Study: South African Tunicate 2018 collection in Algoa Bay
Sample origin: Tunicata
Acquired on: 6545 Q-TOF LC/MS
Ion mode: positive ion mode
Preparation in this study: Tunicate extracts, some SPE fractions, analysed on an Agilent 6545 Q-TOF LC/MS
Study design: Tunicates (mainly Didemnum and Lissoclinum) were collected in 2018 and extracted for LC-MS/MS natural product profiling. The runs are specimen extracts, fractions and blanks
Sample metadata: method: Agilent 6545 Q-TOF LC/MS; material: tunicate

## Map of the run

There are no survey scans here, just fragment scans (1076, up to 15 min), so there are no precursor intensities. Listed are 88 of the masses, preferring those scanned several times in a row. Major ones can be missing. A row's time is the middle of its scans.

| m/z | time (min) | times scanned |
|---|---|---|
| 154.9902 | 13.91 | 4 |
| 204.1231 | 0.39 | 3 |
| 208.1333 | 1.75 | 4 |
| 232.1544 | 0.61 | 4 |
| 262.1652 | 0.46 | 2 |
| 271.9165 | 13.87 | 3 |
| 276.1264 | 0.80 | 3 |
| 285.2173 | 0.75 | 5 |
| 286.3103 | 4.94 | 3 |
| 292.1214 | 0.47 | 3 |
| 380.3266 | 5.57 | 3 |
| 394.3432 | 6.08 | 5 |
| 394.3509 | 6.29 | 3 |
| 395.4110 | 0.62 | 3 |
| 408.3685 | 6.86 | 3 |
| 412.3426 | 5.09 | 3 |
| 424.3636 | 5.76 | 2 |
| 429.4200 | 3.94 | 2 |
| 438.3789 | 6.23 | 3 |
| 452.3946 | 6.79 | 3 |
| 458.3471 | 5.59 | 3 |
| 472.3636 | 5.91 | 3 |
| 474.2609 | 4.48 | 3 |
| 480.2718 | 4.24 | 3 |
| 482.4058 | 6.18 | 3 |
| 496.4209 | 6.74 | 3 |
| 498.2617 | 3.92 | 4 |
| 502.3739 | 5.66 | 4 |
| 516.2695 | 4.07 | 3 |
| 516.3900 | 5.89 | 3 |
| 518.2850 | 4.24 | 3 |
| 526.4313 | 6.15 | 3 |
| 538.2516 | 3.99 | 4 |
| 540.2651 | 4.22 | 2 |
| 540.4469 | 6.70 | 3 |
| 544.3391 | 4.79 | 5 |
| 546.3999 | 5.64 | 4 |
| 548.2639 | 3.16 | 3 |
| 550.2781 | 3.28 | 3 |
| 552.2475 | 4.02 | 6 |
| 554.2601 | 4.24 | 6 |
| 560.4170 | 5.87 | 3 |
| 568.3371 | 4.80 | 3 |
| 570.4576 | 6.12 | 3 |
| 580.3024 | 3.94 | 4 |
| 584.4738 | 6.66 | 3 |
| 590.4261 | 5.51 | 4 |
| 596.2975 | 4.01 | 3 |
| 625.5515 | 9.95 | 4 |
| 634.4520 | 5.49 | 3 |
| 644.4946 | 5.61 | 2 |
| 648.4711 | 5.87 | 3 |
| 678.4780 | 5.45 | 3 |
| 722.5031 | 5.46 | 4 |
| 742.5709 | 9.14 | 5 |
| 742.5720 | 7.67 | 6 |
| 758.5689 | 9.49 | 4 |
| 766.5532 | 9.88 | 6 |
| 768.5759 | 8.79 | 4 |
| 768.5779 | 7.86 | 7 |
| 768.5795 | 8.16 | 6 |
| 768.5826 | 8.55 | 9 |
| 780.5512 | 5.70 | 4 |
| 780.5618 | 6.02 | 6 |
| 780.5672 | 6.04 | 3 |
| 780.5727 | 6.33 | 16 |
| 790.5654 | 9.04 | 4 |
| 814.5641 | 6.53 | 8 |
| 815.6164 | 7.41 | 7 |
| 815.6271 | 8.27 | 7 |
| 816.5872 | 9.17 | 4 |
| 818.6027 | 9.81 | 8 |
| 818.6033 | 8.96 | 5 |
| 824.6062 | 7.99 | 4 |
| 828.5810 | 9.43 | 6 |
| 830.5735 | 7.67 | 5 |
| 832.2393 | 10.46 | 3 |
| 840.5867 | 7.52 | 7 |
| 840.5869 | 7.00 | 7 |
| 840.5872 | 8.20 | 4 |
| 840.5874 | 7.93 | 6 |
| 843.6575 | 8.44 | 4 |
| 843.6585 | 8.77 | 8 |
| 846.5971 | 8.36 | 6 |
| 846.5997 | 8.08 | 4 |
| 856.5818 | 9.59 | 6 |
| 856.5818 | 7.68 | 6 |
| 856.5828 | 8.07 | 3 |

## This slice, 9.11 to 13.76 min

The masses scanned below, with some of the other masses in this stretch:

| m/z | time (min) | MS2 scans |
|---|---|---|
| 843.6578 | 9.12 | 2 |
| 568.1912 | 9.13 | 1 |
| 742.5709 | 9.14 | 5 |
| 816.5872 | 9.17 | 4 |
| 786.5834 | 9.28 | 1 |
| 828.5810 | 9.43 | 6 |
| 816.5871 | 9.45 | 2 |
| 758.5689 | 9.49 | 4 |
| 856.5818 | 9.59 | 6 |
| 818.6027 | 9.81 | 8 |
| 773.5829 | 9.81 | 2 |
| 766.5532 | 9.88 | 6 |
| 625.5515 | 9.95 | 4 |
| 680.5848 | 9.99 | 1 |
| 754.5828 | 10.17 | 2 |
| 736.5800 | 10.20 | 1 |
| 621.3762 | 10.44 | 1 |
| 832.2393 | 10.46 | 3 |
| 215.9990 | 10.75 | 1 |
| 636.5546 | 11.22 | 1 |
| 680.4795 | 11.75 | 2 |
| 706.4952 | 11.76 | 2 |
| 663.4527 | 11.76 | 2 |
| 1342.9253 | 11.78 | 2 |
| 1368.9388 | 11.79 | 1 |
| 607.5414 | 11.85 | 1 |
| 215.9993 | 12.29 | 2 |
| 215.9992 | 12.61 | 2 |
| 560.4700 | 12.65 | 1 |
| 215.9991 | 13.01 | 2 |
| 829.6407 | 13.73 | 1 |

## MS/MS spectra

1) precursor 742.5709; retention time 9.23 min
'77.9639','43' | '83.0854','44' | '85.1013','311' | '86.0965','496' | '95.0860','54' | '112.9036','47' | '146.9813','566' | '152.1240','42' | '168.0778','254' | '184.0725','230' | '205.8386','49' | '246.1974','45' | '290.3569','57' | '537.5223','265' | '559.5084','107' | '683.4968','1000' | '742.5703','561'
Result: Precursor loses C3H9N to 683.4968. Formula candidates: C40H82NNaO7P+ 0.58. Top candidate: [M+Na]+ of C40H82NO7P. Under C40H82NNaO7P+: peaks explained: 683.4968 C37H73NaO7P+, 537.5223 C35H69O3+, 146.9813 C2H5NaO4P+, 95.0860 C7H11+, 86.0965 C5H12N+, 85.1013 C6H13+, 83.0854 C6H11+. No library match. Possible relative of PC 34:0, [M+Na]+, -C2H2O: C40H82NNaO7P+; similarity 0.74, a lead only.

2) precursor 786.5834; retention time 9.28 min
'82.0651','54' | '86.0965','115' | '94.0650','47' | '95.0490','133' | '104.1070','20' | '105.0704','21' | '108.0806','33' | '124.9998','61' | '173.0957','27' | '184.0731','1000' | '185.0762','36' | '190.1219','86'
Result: Fragments with one fitting formula: 86.0965 C5H12N+, 82.0651 C5H8N+. No confident formula. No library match.

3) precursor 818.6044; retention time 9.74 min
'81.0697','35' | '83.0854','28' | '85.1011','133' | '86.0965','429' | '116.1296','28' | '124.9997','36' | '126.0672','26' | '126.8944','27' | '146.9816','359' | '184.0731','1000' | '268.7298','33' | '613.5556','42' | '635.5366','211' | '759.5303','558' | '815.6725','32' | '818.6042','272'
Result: Likely formula C48H84NO7P ([M+H]+, ion C48H85NO7P+). Estimated probability 0.83. Class: Glycerophospholipids. A better scan would help confirm this.
Peak formulas, by exact mass: 818.6042 C48H85NO7P+ (precursor); 759.5303 C45H76O7P+; 613.5556 C41H73O3+; 86.0965 C5H12N+; 85.1011 C6H13+

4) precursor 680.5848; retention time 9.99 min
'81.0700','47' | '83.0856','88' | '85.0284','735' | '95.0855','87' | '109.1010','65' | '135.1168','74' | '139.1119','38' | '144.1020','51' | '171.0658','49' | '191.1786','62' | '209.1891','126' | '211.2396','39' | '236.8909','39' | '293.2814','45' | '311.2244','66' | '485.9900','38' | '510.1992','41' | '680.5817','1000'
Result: Fragments with one fitting formula: 144.1020 C7H14NO2+, 139.1119 C9H15O+, 135.1168 C10H15+, 109.1010 C8H13+, 95.0855 C7H11+, 85.0284 C4H5O2+, 83.0856 C6H11+, 81.0700 C6H9+. Formula candidates: C41H78NO6+ 0.36. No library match.

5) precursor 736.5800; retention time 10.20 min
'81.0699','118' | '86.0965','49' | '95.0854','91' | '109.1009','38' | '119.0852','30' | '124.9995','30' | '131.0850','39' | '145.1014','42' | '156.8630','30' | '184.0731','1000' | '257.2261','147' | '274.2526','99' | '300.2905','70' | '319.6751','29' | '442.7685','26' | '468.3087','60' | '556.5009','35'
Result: Fragments with one fitting formula: 95.0854 C7H11+, 81.0699 C6H9+. No confident formula. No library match.

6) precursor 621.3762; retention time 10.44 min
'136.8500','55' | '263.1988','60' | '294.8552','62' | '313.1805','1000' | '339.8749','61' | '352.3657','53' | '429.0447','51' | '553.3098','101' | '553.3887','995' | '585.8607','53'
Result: Formula candidates: C36H54NaO7+ 0.15. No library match.

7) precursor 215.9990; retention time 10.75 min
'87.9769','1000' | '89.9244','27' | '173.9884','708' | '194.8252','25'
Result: Likely inorganic or metal-containing ion. Estimated probability 0.65.

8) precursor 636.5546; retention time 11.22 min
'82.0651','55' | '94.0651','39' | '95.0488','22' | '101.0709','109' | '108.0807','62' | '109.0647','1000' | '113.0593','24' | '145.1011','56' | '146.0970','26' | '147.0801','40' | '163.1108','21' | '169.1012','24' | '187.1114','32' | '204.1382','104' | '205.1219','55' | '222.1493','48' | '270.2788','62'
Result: Formula candidates: C39H74NO5+ 0.82. Under C39H74NO5+: assigned ions: 270.2788 C17H36NO+, 222.1493 C13H20NO2+, 205.1219 C13H17O2+, 204.1382 C13H18NO+, 145.1011 C11H13+, 109.0647 C7H9O+. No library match.

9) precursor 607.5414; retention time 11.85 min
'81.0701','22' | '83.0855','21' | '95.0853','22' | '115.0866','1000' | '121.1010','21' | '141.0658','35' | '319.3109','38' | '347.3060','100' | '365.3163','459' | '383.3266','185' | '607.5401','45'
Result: Likely formula C37H72N2O5 ([M+H-H2O]+, ion C37H71N2O4+). Estimated probability 0.92. Class: Carboxylic acids and derivatives.
Peak formulas, by exact mass: 607.5401 C37H71N2O4+ (precursor); 383.3266 C22H43N2O3+; 365.3163 C22H41N2O2+; 347.3060 C22H39N2O+; 115.0866 C5H11N2O+
Structure candidates for C37H72N2O5 [M+H-H2O]+, most likely first: 13% Ornithine-containing lipid, CC(C)CCCCCCCCCCCC(=O)OC(CCCCCCCCCCCC(C)C)CC(=O)NC(CCCN)C(=O)O; 87% none of these

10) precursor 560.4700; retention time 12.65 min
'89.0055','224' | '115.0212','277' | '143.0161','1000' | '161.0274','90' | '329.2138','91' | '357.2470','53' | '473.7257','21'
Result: [M+NH4]+ of C32H62O4S; a weak lead is dodecyl 3-(3-oxo-3-tetradecoxypropyl)sulfanylpropanoate, CCCCCCCCCCCCCCOC(=O)CCSCCC(=O)OCCCCCCCCCCCC or something close to it. Estimated probability 0.68.
Peak formulas, by exact mass: 161.0274 C6H9O3S+; 143.0161 C6H7O2S+; 115.0212 C5H7OS+; 89.0055 C3H5OS+

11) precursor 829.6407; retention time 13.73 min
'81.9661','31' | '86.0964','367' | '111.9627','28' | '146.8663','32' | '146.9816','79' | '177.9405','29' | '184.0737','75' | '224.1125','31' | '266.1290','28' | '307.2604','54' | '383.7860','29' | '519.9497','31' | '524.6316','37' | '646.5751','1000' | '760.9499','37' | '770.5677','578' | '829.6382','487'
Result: Composition C44H91N2NaO8P+; not identified further. Estimated probability 0.97. Class: Sphingolipids.
Peak formulas, by exact mass: 829.6382 C44H91N2NaO8P+ (precursor); 770.5677 C41H82NNaO8P+; 146.9816 C2H5NaO4P+; 86.0964 C5H12N+

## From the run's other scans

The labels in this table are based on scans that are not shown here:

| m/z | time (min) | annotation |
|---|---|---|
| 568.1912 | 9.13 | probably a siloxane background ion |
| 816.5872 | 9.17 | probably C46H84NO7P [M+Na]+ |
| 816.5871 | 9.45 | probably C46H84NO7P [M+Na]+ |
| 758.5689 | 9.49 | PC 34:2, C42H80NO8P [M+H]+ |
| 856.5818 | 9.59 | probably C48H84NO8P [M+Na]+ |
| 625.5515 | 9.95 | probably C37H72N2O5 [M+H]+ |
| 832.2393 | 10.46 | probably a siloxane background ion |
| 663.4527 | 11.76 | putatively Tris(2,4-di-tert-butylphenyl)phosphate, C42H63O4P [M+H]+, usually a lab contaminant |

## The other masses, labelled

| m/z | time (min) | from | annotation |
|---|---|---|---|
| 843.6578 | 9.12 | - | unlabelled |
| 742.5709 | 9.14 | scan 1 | unlabelled |
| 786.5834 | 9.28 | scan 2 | unlabelled |
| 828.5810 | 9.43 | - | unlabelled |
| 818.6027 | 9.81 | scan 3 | probably C48H84NO7P [M+H]+ |
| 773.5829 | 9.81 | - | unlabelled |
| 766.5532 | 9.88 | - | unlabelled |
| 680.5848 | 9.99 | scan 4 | unlabelled |
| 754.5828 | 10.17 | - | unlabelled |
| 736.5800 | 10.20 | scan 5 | unlabelled |
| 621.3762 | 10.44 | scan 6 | unlabelled |
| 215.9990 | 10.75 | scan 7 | probably an inorganic or metal-containing ion |
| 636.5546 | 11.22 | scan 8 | unlabelled |
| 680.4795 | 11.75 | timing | probably [M+NH4]+ of the molecule that gives 663.4527 (putatively Tris(2,4-di-tert-butylphenyl)phosphate), usually a lab contaminant |
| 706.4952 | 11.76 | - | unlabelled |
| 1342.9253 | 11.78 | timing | probably [2M+NH4]+ of the molecule that gives 663.4527 (putatively Tris(2,4-di-tert-butylphenyl)phosphate), usually a lab contaminant |
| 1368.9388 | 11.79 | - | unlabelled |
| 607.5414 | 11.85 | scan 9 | probably C37H72N2O5 [M+H-H2O]+ |
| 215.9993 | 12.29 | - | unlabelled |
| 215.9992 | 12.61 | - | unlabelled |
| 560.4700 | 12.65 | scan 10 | tentatively dodecyl 3-(3-oxo-3-tetradecoxypropyl)sulfanylpropanoate or an isomer, C32H62O4S [M+NH4]+, usually a lab contaminant |
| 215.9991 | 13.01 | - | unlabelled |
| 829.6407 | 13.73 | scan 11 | C44H91N2NaO8P+ |

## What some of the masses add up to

- At 11.76 min, 3 masses probably come from one molecule, putatively Tris(2,4-di-tert-butylphenyl)phosphate (C42H63O4P), usually a lab contaminant: 663.4527 [M+H]+, 680.4795 [M+NH4]+ and 1342.9253 [2M+NH4]+.